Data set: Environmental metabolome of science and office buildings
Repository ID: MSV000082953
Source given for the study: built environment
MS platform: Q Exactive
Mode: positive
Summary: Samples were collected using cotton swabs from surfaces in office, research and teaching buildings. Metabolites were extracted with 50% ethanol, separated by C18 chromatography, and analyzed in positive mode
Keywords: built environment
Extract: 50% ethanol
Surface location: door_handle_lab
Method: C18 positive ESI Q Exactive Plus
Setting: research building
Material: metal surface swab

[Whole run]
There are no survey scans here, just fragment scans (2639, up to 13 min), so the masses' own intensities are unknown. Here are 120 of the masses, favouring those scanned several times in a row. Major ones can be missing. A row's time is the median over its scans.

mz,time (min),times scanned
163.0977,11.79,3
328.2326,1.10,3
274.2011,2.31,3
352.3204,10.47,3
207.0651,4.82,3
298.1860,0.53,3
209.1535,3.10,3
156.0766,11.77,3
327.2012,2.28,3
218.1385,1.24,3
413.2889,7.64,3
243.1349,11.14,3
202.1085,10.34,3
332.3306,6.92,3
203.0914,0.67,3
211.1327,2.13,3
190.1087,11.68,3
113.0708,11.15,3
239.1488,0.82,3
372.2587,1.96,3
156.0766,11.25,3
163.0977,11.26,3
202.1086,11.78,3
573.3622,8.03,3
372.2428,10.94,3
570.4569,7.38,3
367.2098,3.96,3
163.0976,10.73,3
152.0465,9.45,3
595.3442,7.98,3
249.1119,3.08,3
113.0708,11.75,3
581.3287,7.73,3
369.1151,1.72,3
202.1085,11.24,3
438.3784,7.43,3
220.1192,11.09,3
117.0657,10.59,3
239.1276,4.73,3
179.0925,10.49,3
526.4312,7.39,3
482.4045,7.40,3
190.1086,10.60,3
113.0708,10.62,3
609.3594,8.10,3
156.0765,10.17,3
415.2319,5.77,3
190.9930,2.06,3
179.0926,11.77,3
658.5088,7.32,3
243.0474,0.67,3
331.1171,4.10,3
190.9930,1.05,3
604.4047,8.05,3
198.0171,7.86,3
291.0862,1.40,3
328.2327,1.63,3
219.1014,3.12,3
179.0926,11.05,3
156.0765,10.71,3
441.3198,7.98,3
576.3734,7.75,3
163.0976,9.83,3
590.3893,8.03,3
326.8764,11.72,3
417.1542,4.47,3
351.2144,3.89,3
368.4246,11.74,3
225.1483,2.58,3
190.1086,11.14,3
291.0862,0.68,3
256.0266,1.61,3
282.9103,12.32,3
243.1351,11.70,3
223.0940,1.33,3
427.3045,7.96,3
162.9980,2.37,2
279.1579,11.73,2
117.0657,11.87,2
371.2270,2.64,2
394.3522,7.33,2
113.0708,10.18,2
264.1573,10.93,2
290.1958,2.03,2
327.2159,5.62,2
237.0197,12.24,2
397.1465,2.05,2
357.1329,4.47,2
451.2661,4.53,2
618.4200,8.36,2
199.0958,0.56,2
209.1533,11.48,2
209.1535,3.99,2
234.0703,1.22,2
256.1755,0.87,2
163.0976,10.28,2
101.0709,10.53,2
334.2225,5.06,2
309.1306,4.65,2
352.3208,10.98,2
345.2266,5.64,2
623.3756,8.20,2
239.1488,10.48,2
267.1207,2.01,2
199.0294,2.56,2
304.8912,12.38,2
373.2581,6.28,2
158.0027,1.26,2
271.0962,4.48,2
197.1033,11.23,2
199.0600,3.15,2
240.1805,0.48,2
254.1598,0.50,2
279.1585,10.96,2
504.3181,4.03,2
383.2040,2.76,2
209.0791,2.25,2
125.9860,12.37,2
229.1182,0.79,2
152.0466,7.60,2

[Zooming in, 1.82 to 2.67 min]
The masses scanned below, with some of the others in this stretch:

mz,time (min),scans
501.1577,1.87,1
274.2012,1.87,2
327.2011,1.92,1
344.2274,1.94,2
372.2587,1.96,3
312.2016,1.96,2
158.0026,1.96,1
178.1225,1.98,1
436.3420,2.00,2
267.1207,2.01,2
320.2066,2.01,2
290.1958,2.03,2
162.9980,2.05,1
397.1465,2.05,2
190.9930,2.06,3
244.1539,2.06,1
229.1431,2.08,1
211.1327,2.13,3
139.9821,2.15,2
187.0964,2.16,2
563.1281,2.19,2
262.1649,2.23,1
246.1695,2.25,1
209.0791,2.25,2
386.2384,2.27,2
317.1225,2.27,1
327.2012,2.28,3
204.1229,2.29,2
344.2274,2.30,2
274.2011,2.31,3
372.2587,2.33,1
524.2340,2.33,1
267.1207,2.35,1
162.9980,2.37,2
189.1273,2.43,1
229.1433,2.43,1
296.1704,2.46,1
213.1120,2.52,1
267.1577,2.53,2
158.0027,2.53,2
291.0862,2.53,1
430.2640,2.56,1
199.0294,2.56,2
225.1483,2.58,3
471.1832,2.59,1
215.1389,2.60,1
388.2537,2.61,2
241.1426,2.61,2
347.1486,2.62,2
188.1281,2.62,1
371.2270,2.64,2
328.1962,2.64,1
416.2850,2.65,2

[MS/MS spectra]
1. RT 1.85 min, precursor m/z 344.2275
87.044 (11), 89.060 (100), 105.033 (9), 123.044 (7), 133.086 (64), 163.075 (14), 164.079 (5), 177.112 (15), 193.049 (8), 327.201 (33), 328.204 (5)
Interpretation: [M+NH4]+ of C14H30O8: heptaethylene glycol, OCCOCCOCCOCCOCCOCCOCCO. Confidence 0.94. Class: Organooxygen compounds.
Chance of each structure for C14H30O8 [M+NH4]+:
  heptaethylene glycol, OCCOCCOCCOCCOCCOCCOCCO, p=0.94
  other, p=0.06
Fragment ions:
  87.044: C4H7O2+
  89.060: C4H9O2+ (piece *CCOCCO)
  105.033: C7H5O+
  123.044: C7H7O2+
  133.086: C6H13O3+ (piece *CCOCCOCCO)
  163.075: C10H11O2+
  177.112: C8H17O4+ (piece *CCOCCOCCOCCO)
  327.201: C14H31O8+ (loss of NH3)

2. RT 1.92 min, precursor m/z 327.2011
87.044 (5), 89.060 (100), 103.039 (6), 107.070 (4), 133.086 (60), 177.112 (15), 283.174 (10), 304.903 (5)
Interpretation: Comes out with scan 1, and the two masses fit one molecule, C14H30O8, as [M+NH4]+ there and [M+H]+ here. So this ion is probably C14H31O8+.
Fragment ions:
  87.044: C4H7O2+
  89.060: C4H9O2+
  103.039: C4H7O3+
  107.070: C4H11O3+
  133.086: C6H13O3+ (loss of C8H18O5)
  177.112: C8H17O4+ (loss of C6H14O4)
  283.174: C12H27O7+ (loss of C2H4O)

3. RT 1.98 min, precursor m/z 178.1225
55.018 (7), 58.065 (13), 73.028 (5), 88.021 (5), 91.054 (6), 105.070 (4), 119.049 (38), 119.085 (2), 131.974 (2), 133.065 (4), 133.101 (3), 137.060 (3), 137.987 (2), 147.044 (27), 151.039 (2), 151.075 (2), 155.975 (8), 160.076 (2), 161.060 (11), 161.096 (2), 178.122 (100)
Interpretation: Ion formula C11H16NO+; adduct and structure open. Confidence 0.94.
Chance of each structure for C11H16NO [M]+:
  trimethyl(phenacyl)azanium, C[N+](C)(C)CC(=O)c1ccccc1, p=0.33
  other, p=0.67
Fragment ions:
  55.018: C3H3O+ (loss of C8H13N)
  58.065: C3H8N+ (loss of C8H8O)
  91.054: C7H7+ (loss of C4H9NO)
  105.070: C8H9+ (loss of C3H7NO)
  119.049: C8H7O+ (loss of C3H9N)
  119.085: C9H11+ (loss of C2H5NO)
  133.065: C9H9O+ (loss of C2H7N)
  133.101: C10H13+ (loss of CH3NO)
  161.096: C11H13O+ (loss of NH3)
  178.122: C11H16NO+ precursor

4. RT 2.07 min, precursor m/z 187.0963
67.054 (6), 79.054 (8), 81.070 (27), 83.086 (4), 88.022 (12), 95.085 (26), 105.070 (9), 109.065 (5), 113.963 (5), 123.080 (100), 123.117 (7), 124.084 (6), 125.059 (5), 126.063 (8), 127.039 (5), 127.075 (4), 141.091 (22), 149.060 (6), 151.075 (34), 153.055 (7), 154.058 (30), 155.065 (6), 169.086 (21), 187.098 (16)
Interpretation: Ion formula C9H15O4+; adduct and structure open. Confidence 1.00.
Fragment ions:
  67.054: C5H7+ (loss of C4H8O4)
  79.054: C6H7+ (loss of C3H8O4)
  81.070: C6H9+ (loss of C3H6O4)
  83.086: C6H11+ (loss of C3H4O4)
  95.085: C7H11+ (loss of C2H4O4)
  105.070: C8H9+
  109.065: C7H9O+ (loss of C2H6O3)
  123.080: C8H11O+ (loss of CH2O2 + H2O)
  125.059: C7H9O2+ (loss of C2H6O2)
  127.039: C6H7O3+ (loss of C3H8O)
  127.075: C7H11O2+ (loss of C2H4O2)
  141.091: C8H13O2+ (loss of CH2O2)
  151.075: C9H11O2+ (loss of 2 H2O)
  153.055: C8H9O3+
  169.086: C9H13O3+ (loss of H2O)
  187.098: C9H15O4+ precursor

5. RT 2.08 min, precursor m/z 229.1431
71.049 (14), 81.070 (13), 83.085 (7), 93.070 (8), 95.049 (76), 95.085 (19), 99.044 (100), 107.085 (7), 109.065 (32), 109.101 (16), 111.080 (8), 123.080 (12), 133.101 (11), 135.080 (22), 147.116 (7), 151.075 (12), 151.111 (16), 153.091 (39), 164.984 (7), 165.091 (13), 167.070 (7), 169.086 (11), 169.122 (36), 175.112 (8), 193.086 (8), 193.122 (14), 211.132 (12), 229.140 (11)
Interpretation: Likely formula C12H20O4 ([M+H]+, ion C12H21O4+). Confidence 0.96.
Fragment ions:
  71.049: C4H7O+ (loss of C8H14O3)
  81.070: C6H9+ (loss of C6H12O4)
  83.085: C6H11+ (loss of C6H10O4)
  93.070: C7H9+ (loss of C5H12O4)
  95.049: C6H7O+ (loss of C6H14O3)
  95.085: C7H11+ (loss of C5H10O4)
  99.044: C5H7O2+ (loss of C7H14O2)
  107.085: C8H11+ (loss of C4H10O4)
  109.065: C7H9O+ (loss of C5H12O3)
  109.101: C8H13+ (loss of C4H8O4)
  111.080: C7H11O+ (loss of C5H10O3)
  123.080: C8H11O+ (loss of C4H10O3)
  133.101: C10H13+
  135.080: C9H11O+
  147.116: C11H15+
  151.075: C9H11O2+
  151.111: C10H15O+ (loss of C2H6O3)
  153.091: C9H13O2+ (loss of C3H8O2)
  165.091: C10H13O2+
  167.070: C9H11O3+
  169.086: C9H13O3+ (loss of C3H8O)
  169.122: C10H17O2+ (loss of C2H4O2)
  175.112: C12H15O+ (loss of 3 H2O)
  193.122: C12H17O2+ (loss of 2 H2O)
  211.132: C12H19O3+ (loss of H2O)

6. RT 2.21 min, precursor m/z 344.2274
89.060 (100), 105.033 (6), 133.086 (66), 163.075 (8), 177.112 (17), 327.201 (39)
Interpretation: [M+NH4]+ of C14H30O8: heptaethylene glycol, OCCOCCOCCOCCOCCOCCOCCO. Confidence 0.96. Class: Organooxygen compounds.
Chance of each structure for C14H30O8 [M+NH4]+:
  heptaethylene glycol, OCCOCCOCCOCCOCCOCCOCCO, p=0.96
  other, p=0.04
Fragment ions:
  89.060: C4H9O2+ (piece *CCOCCO)
  105.033: C7H5O+
  133.086: C6H13O3+ (piece *CCOCCOCCO)
  163.075: C10H11O2+
  177.112: C8H17O4+ (piece *CCOCCOCCOCCO)
  327.201: C14H31O8+ (loss of NH3)

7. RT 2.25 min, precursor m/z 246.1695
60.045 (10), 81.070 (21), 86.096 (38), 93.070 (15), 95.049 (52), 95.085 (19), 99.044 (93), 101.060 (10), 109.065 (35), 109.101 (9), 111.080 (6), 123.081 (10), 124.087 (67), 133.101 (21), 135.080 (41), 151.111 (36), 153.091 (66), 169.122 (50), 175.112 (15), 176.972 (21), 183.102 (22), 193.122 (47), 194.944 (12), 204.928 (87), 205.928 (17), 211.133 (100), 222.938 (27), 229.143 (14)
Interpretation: Ion formula C12H24NO4+; adduct and structure open. Confidence 1.00.
Fragment ions:
  81.070: C6H9+ (loss of C6H15NO4)
  93.070: C7H9+
  95.049: C6H7O+
  95.085: C7H11+ (loss of C5H13NO4)
  99.044: C5H7O2+ (loss of C7H17NO2)
  101.060: C5H9O2+ (loss of C7H15NO2)
  109.065: C7H9O+
  109.101: C8H13+ (loss of C4H11NO4)
  111.080: C7H11O+ (loss of C5H13NO3)
  123.081: C8H11O+
  133.101: C10H13+
  135.080: C9H11O+
  151.111: C10H15O+
  153.091: C9H13O2+
  169.122: C10H17O2+ (loss of C2H7NO2)
  175.112: C12H15O+
  183.102: C10H15O3+
  193.122: C12H17O2+ (loss of 2 H2O + NH3)
  211.133: C12H19O3+ (loss of H2O + NH3)
  229.143: C12H21O4+ (loss of NH3)

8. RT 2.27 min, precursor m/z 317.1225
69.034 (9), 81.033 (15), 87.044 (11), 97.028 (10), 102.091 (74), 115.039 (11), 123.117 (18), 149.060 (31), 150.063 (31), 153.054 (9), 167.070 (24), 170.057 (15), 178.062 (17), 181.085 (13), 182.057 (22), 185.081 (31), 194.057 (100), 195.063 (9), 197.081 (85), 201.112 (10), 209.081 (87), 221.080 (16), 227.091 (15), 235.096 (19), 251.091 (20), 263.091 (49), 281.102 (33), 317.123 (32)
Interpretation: Likely formula C14H20O8 ([M+H]+, ion C14H21O8+). Confidence 0.95.
Fragment ions:
  69.034: C4H5O+
  81.033: C5H5O+
  87.044: C4H7O2+
  97.028: C5H5O2+
  115.039: C5H7O3+
  123.117: C9H15+ (loss of C5H6O8)
  149.060: C9H9O2+ (loss of C5H12O6)
  153.054: C8H9O3+ (loss of C6H12O5)
  167.070: C9H11O3+ (loss of C5H10O5)
  170.057: C8H10O4+•
  178.062: C10H10O3+•
  181.085: C10H13O3+ (loss of C4H8O5)
  182.057: C9H10O4+•
  185.081: C9H13O4+ (loss of C5H8O4)
  194.057: C10H10O4+•
  197.081: C10H13O4+ (loss of C4H8O4)
  201.112: C10H17O4+ (loss of C4H4O4)
  209.081: C11H13O4+ (loss of C3H8O4)
  221.080: C12H13O4+
  227.091: C11H15O5+ (loss of C3H6O3)
  235.096: C13H15O4+
  251.091: C13H15O5+
  263.091: C14H15O5+ (loss of 3 H2O)
  281.102: C14H17O6+ (loss of 2 H2O)
  317.123: C14H21O8+ precursor

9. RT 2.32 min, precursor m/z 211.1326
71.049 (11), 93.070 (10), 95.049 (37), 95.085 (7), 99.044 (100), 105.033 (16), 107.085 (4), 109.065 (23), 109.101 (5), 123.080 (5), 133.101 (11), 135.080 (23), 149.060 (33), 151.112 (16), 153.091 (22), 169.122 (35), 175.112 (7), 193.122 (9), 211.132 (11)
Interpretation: Ion formula C12H19O3+; adduct and structure open. Confidence 1.00.
Fragment ions:
  71.049: C4H7O+ (loss of C8H12O2)
  93.070: C7H9+ (loss of C5H10O3)
  95.049: C6H7O+ (loss of C6H12O2)
  95.085: C7H11+ (loss of C5H8O3)
  99.044: C5H7O2+ (loss of C7H12O)
  105.033: C7H5O+
  107.085: C8H11+ (loss of C4H8O3)
  109.065: C7H9O+ (loss of C5H10O2)
  109.101: C8H13+ (loss of C4H6O3)
  123.080: C8H11O+ (loss of C4H8O2)
  133.101: C10H13+ (loss of C2H6O3)
  135.080: C9H11O+ (loss of C3H8O2)
  149.060: C9H9O2+
  151.112: C10H15O+ (loss of C2H4O2)
  153.091: C9H13O2+ (loss of C3H6O)
  169.122: C10H17O2+ (loss of C2H2O)
  175.112: C12H15O+ (loss of 2 H2O)
  193.122: C12H17O2+ (loss of H2O)
  211.132: C12H19O3+ precursor

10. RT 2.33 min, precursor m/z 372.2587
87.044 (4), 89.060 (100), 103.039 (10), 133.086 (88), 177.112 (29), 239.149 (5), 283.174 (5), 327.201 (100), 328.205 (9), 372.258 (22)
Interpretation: Likely formula C16H34O8 ([M+NH4]+, ion C16H38NO8+). Confidence 0.95. Class: Organooxygen compounds.
Chance of each structure for C16H34O8 [M+NH4]+:
  CCOCCOCCOCCOCCOCCOCCOCCO, p=0.20
  other, p=0.80
Fragment ions:
  87.044: C4H7O2+
  89.060: C4H9O2+
  103.039: C4H7O3+
  133.086: C6H13O3+
  177.112: C8H17O4+
  239.149: C10H23O6+ (loss of C6H15NO2)
  283.174: C12H27O7+ (loss of C4H11NO)
  327.201: C14H31O8+ (loss of C2H7N)
  372.258: C16H38NO8+ precursor

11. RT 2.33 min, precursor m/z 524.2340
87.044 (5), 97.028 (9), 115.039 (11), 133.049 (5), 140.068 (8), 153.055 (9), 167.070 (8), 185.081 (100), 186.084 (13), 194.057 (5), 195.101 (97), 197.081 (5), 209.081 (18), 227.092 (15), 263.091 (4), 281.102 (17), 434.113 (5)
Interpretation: Likely formula C22H34O13 ([M+NH4]+, ion C22H38NO13+). Confidence 0.99. Class: Organooxygen compounds.
Fragment ions:
  87.044: C4H7O2+
  97.028: C5H5O2+
  115.039: C5H7O3+
  133.049: C5H9O4+
  153.055: C8H9O3+
  167.070: C9H11O3+
  185.081: C9H13O4+
  195.101: C11H15O3+
  197.081: C10H13O4+
  209.081: C11H13O4+
  227.092: C11H15O5+
  263.091: C14H15O5+
  281.102: C14H17O6+

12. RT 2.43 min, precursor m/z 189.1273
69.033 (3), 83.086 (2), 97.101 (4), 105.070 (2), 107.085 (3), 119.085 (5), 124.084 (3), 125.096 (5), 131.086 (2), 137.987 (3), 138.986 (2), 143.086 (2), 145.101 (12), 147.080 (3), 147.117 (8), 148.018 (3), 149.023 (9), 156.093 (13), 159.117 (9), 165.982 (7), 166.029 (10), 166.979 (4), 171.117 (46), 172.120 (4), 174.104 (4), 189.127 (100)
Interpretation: Ion formula C13H17O+; adduct and structure open. Confidence 0.99.
Fragment ions:
  69.033: C4H5O+ (loss of C9H12)
  83.086: C6H11+ (loss of C7H6O)
  97.101: C7H13+ (loss of C6H4O)
  105.070: C8H9+ (loss of C5H8O)
  107.085: C8H11+ (loss of C5H6O)
  119.085: C9H11+ (loss of C4H6O)
  125.096: C8H13O+ (loss of C5H4)
  131.086: C10H11+ (loss of C3H6O)
  143.086: C11H11+ (loss of C2H6O)
  145.101: C11H13+ (loss of C2H4O)
  147.080: C10H11O+ (loss of C3H6)
  147.117: C11H15+ (loss of C2H2O)
  156.093: C12H12+•
  159.117: C12H15+ (loss of CH2O)
  171.117: C13H15+ (loss of H2O)
  189.127: C13H17O+ precursor

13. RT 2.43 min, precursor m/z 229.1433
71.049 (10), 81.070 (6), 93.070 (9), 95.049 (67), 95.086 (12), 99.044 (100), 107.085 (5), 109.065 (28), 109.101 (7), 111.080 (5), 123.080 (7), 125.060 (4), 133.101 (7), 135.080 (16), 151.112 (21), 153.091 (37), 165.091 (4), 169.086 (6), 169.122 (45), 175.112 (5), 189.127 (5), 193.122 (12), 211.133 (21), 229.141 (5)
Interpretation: Ion formula C12H21O4+; adduct and structure open. Confidence 1.00.
Fragment ions:
  71.049: C4H7O+ (loss of C8H14O3)
  81.070: C6H9+ (loss of C6H12O4)
  93.070: C7H9+ (loss of C5H12O4)
  95.049: C6H7O+ (loss of C6H14O3)
  95.086: C7H11+ (loss of C5H10O4)
  99.044: C5H7O2+ (loss of C7H14O2)
  107.085: C8H11+ (loss of C4H10O4)
  109.065: C7H9O+ (loss of C5H12O3)
  109.101: C8H13+ (loss of C4H8O4)
  111.080: C7H11O+ (loss of C5H10O3)
  123.080: C8H11O+ (loss of C4H10O3)
  125.060: C7H9O2+ (loss of C5H12O2)
  133.101: C10H13+
  135.080: C9H11O+
  151.112: C10H15O+ (loss of C2H6O3)
  153.091: C9H13O2+ (loss of C3H8O2)
  165.091: C10H13O2+
  169.086: C9H13O3+ (loss of C3H8O)
  169.122: C10H17O2+ (loss of C2H4O2)
  175.112: C12H15O+ (loss of 3 H2O)
  193.122: C12H17O2+ (loss of 2 H2O)
  211.133: C12H19O3+ (loss of H2O)
  229.141: C12H21O4+ precursor

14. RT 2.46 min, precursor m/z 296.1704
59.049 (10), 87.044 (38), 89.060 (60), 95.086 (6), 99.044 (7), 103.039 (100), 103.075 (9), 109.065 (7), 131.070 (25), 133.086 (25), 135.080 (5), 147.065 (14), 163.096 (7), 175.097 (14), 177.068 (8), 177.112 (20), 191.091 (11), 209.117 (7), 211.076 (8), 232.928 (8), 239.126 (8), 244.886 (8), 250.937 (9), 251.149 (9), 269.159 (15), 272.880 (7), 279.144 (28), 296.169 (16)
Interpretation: Likely formula C12H22O7 ([M+NH4]+, ion C12H26NO7+). Confidence 0.95.
Chance of each structure for C12H22O7 [M+NH4]+:
  1,4,7,10,13,16-hexaoxacyclooctadecan-2-one, O=C1COCCOCCOCCOCCOCCO1, p=0.49
  other, p=0.51
Fragment ions:
  59.049: C3H7O+
  87.044: C4H7O2+
  89.060: C4H9O2+
  95.086: C7H11+
  99.044: C5H7O2+
  103.039: C4H7O3+ (loss of C8H19NO4)
  103.075: C5H11O2+ (loss of C7H15NO5)
  109.065: C7H9O+
  131.070: C6H11O3+ (loss of C6H15NO4)
  133.086: C6H13O3+ (loss of C6H13NO4)
  135.080: C9H11O+
  147.065: C6H11O4+ (loss of C6H15NO3)
  163.096: C7H15O4+ (loss of C5H11NO3)
  175.097: C8H15O4+ (loss of C4H11NO3)
  177.112: C8H17O4+ (loss of C4H9NO3)
  191.091: C8H15O5+ (loss of C4H11NO2)
  251.149: C11H23O6+ (loss of CH3NO)
  269.159: C11H25O7+ (loss of HCN)
  279.144: C12H23O7+ (loss of NH3)
  296.169: C12H26NO7+ precursor

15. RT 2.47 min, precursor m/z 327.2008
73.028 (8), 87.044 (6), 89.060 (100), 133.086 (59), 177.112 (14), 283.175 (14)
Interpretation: This mass peaks at the same time as that of scan 6, and the two masses fit one molecule, C14H30O8, as [M+NH4]+ there and [M+H]+ here. [M+H]+ of C14H30O8: heptaethylene glycol, OCCOCCOCCOCCOCCOCCOCCO. Confidence 0.99. Class: Organooxygen compounds.
Chance of each structure for C14H30O8 [M+H]+:
  heptaethylene glycol, OCCOCCOCCOCCOCCOCCOCCO, p=0.99
  other, p=0.01
Fragment ions:
  73.028: C3H5O2+
  87.044: C4H7O2+
  89.060: C4H9O2+ (piece *CCOCCO)
  133.086: C6H13O3+ (piece *CCOCCOCCO)
  177.112: C8H17O4+ (piece *CCOCCOCCOCCO)
  283.175: C12H27O7+ (loss of C2H4O)

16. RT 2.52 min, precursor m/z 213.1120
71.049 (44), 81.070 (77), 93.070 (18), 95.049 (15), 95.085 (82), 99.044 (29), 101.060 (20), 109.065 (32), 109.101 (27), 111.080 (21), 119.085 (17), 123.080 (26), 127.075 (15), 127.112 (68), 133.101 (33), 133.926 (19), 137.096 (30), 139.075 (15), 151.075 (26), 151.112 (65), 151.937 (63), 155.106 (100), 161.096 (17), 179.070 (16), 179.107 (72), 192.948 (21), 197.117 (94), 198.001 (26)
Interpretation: Ion formula C11H17O4+; adduct and structure open. Confidence 0.99.
Fragment ions:
  71.049: C4H7O+ (loss of C7H10O3)
  81.070: C6H9+ (loss of C5H8O4)
  93.070: C7H9+ (loss of C4H8O4)
  95.049: C6H7O+ (loss of C5H10O3)
  95.085: C7H11+ (loss of C4H6O4)
  99.044: C5H7O2+ (loss of C6H10O2)
  101.060: C5H9O2+ (loss of C6H8O2)
  109.065: C7H9O+ (loss of C4H8O3)
  109.101: C8H13+ (loss of C3H4O4)
  111.080: C7H11O+ (loss of C4H6O3)
  119.085: C9H11+ (loss of C2H6O4)
  123.080: C8H11O+ (loss of C3H6O3)
  127.075: C7H11O2+ (loss of C4H6O2)
  127.112: C8H15O+ (loss of C3H2O3)
  133.101: C10H13+ (loss of CH4O4)
  137.096: C9H13O+ (loss of C2H4O3)
  139.075: C8H11O2+ (loss of C3H6O2)
  151.075: C9H11O2+ (loss of C2H6O2)
  151.112: C10H15O+ (loss of CH2O3)
  155.106: C9H15O2+ (loss of C2H2O2)
  179.070: C10H11O3+

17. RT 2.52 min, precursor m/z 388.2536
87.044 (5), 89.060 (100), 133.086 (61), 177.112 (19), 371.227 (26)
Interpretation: [M+NH4]+ of C16H34O9: Octaethylene glycol, OCCOCCOCCOCCOCCOCCOCCOCCO. Confidence 0.90. Class: Organooxygen compounds.
Chance of each structure for C16H34O9 [M+NH4]+:
  Octaethylene glycol, OCCOCCOCCOCCOCCOCCOCCOCCO, p=0.90
  other, p=0.10
Fragment ions:
  87.044: C4H7O2+
  89.060: C4H9O2+ (piece *CCOCCO)
  133.086: C6H13O3+ (piece *CCOCCOCCO)
  177.112: C8H17O4+ (piece *CCOCCOCCOCCO)
  371.227: C16H35O9+ (loss of NH3)

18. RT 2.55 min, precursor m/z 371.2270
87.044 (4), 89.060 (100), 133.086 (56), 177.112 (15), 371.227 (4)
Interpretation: Comes out with scan 17, and the two masses fit one molecule, C16H34O9, as [M+NH4]+ there and [M+H]+ here. [M+H]+ of C16H34O9: Octaethylene glycol, OCCOCCOCCOCCOCCOCCOCCOCCO. Confidence 0.92. Class: Organooxygen compounds.
Chance of each structure for C16H34O9 [M+H]+:
  Octaethylene glycol, OCCOCCOCCOCCOCCOCCOCCOCCO, p=0.92
  other, p=0.08
Fragment ions:
  87.044: C4H7O2+
  89.060: C4H9O2+ (piece *CCOCCO)
  133.086: C6H13O3+ (piece *CCOCCOCCO)
  177.112: C8H17O4+ (piece *CCOCCOCCOCCO)
  371.227: C16H35O9+ precursor

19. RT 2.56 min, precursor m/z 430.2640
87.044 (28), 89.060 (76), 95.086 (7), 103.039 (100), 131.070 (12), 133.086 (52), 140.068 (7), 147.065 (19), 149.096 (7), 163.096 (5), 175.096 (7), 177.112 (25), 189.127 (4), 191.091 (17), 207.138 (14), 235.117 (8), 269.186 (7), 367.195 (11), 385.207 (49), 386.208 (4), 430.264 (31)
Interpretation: Likely formula C18H36O10 ([M+NH4]+, ion C18H40NO10+). Confidence 0.93.
Chance of each structure for C18H36O10 [M+NH4]+:
  CCOC(=O)COCCOCCOCCOCCOCCOCCOCCO, p=0.35
  COC(=O)CCOCCOCCOCCOCCOCCOCCOCCO, p=0.13
  other, p=0.52
Fragment ions:
  87.044: C4H7O2+
  89.060: C4H9O2+
  95.086: C7H11+
  103.039: C4H7O3+
  131.070: C6H11O3+
  133.086: C6H13O3+
  147.065: C6H11O4+
  149.096: C10H13O+
  163.096: C7H15O4+
  175.096: C8H15O4+
  177.112: C8H17O4+
  189.127: C13H17O+
  191.091: C8H15O5+
  207.138: C13H19O2+
  235.117: C10H19O6+
  367.195: C16H31O9+
  385.207: C16H33O10+ (loss of C2H7N)
  430.264: C18H40NO10+ precursor

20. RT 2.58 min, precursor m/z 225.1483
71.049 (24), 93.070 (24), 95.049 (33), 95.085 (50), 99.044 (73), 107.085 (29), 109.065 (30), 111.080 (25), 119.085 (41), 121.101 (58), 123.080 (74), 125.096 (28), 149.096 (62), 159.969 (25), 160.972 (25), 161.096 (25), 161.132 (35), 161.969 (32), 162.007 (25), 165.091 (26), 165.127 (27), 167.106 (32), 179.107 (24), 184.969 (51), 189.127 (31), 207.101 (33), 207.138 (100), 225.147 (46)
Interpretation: Ion formula C13H21O3+; adduct and structure open. Confidence 1.00.
Fragment ions:
  71.049: C4H7O+ (loss of C9H14O2)
  93.070: C7H9+ (loss of C6H12O3)
  95.049: C6H7O+ (loss of C7H14O2)
  95.085: C7H11+ (loss of C6H10O3)
  99.044: C5H7O2+ (loss of C8H14O)
  107.085: C8H11+ (loss of C5H10O3)
  109.065: C7H9O+ (loss of C6H12O2)
  111.080: C7H11O+ (loss of C6H10O2)
  119.085: C9H11+ (loss of C4H10O3)
  121.101: C9H13+ (loss of C4H8O3)
  123.080: C8H11O+ (loss of C5H10O2)
  125.096: C8H13O+ (loss of C5H8O2)
  149.096: C10H13O+ (loss of C3H8O2)
  161.096: C11H13O+
  161.132: C12H17+ (loss of CH2O2 + H2O)
  165.091: C10H13O2+ (loss of C3H8O)
  165.127: C11H17O+ (loss of C2H4O2)
  167.106: C10H15O2+ (loss of C3H6O)
  179.107: C11H15O2+ (loss of C2H6O)
  189.127: C13H17O+ (loss of 2 H2O)
  207.138: C13H19O2+ (loss of H2O)
  225.147: C13H21O3+ precursor

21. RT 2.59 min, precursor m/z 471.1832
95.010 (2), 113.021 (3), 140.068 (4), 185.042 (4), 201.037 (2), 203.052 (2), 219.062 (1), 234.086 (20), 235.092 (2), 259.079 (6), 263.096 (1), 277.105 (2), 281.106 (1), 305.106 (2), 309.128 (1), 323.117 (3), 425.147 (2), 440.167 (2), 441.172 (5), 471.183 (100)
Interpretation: Likely formula C20H32O11 ([M+Na]+, ion C20H32NaO11+). Confidence 0.97. Class: Benzene and substituted derivatives.
Chance of each structure for C20H32O11 [M+Na]+:
  COc1cc(CCCO)cc(OC)c1OC(CO)COC1OC(CO)C(O)C(O)C1O (in silico), p=0.19
  COc1cc(OC(CO)COC2OC(CO)C(O)C(O)C2O)c(OC)cc1CCCO, p=0.13
  other, p=0.68
Fragment ions:
  95.010: C3H4NaO2+
  113.021: C3H6NaO3+
  185.042: C6H10NaO5+
  201.037: C6H10NaO6+
  203.052: C6H12NaO6+
  219.062: C10H12NaO4+
  234.086: C11H15NaO4+•
  259.079: C9H16NaO7+
  277.105: C13H18NaO5+ (loss of C7H14O6)
  441.172: C19H30NaO10+ (loss of CH2O)
  471.183: C20H32NaO11+ precursor

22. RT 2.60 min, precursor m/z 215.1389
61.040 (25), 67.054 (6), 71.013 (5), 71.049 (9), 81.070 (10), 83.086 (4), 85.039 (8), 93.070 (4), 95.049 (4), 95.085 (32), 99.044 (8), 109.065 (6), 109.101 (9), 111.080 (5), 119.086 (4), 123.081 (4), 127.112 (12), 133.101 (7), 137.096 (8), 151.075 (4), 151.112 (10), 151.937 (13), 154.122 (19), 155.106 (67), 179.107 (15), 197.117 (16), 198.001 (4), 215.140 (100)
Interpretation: Likely formula C10H18N2O3 ([M+H]+, ion C10H19N2O3+). Confidence 0.92.
Chance of each structure for C10H18N2O3 [M+H]+:
  Dethiobiotin, CC1NC(=O)NC1CCCCCC(=O)O, p=0.33
  other, p=0.67
Fragment ions:
  67.054: C5H7+ (loss of C5H12N2O3)
  71.013: C3H3O2+ (loss of C7H16N2O)
  71.049: C4H7O+ (loss of C6H12N2O2)
  81.070: C6H9+ (loss of C4H10N2O3)
  83.086: C6H11+ (loss of C4H8N2O3)
  85.039: C3H5N2O+ (loss of C7H14O2)
  93.070: C7H9+ (loss of C3H10N2O3)
  95.049: C6H7O+ (loss of C4H12N2O2)
  95.085: C7H11+ (loss of C3H8N2O3)
  99.044: C5H7O2+ (loss of C5H12N2O)
  109.065: C7H9O+ (loss of C3H10N2O2)
  109.101: C8H13+ (loss of C2H6N2O3)
  111.080: C7H11O+ (loss of C3H8N2O2)
  119.086: C9H11+
  123.081: C8H11O+ (loss of C2H8N2O2)
  127.112: C8H15O+ (loss of C2H4N2O2)
  137.096: C9H13O+ (loss of CH6N2O2)
  151.075: C9H11O2+
  154.122: C9H16NO+ (loss of CH3NO2)
  155.106: C9H15O2+ (loss of CH4N2O)
  215.140: C10H19N2O3+ precursor

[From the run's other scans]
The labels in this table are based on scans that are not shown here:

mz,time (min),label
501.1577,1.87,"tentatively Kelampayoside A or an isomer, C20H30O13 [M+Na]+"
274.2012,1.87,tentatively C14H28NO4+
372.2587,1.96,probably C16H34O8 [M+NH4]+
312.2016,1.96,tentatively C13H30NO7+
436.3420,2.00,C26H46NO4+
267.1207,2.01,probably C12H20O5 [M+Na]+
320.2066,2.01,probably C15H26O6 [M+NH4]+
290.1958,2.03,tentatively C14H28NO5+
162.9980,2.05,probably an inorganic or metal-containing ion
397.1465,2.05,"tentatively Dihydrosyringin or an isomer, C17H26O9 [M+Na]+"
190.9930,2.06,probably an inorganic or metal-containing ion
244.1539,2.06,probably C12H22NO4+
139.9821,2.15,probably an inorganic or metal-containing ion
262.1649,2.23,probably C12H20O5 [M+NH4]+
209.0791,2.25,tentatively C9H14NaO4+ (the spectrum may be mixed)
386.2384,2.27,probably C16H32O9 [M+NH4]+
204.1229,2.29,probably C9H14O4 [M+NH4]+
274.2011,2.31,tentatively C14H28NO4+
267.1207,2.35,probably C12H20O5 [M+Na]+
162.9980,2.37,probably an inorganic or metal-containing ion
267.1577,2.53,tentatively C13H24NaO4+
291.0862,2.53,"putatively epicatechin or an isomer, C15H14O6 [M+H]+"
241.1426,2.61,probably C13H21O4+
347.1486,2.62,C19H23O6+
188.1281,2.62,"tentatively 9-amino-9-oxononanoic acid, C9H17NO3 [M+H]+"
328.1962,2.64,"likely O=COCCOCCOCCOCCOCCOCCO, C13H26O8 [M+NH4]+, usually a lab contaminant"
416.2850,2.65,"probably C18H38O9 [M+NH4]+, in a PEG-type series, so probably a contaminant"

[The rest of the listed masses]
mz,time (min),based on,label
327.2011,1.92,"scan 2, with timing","probably [M+H]+ of the molecule that gives 344.2274 (heptaethylene glycol), usually a lab contaminant"
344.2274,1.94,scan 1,"heptaethylene glycol, C14H30O8 [M+NH4]+, usually a lab contaminant"
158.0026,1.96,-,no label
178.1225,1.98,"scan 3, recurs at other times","C11H16NO+ (perhaps background, or a peak's tail)"
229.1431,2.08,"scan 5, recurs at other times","probably C12H20O4 [M+H]+ (perhaps background, or a peak's tail)"
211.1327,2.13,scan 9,C12H19O3+
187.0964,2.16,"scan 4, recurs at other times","C9H15O4+ (perhaps background, or a peak's tail)"
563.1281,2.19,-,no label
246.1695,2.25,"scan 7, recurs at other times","C12H24NO4+ (perhaps background, or a peak's tail)"
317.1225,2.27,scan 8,probably C14H20O8 [M+H]+
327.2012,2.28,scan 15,"heptaethylene glycol, C14H30O8 [M+H]+, usually a lab contaminant"
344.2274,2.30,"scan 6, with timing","probably [M+NH4]+ of the molecule that gives 327.2012 (heptaethylene glycol), usually a lab contaminant"
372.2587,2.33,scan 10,"probably C16H34O8 [M+NH4]+, in a PEG-type series, so probably a contaminant"
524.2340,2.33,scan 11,probably C22H34O13 [M+NH4]+
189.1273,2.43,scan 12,C13H17O+
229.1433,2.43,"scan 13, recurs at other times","C12H21O4+ (perhaps background, or a peak's tail)"
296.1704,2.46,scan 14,probably C12H22O7 [M+NH4]+
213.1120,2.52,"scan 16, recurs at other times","C11H17O4+ (perhaps background, or a peak's tail)"
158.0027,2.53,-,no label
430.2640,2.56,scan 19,probably C18H36O10 [M+NH4]+
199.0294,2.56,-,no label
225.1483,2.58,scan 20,C13H21O3+
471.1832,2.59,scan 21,probably C20H32O11 [M+Na]+
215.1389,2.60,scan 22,probably C10H18N2O3 [M+H]+
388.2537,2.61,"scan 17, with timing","probably [M+NH4]+ of the molecule that gives 371.2270 (Octaethylene glycol), usually a lab contaminant"
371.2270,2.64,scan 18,"Octaethylene glycol, C16H34O9 [M+H]+, usually a lab contaminant"

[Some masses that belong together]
- At 1.94 min, 2 masses probably come from one molecule, heptaethylene glycol (C14H30O8), usually a lab contaminant: 344.2274 [M+NH4]+ and 327.2011 [M+H]+.
- At 2.28 min, 2 masses probably come from one molecule, heptaethylene glycol (C14H30O8), usually a lab contaminant: 327.2012 [M+H]+ and 344.2274 [M+NH4]+.
- At 2.64 min, 2 masses probably come from one molecule, Octaethylene glycol (C16H34O9), usually a lab contaminant: 371.2270 [M+H]+ and 388.2537 [M+NH4]+.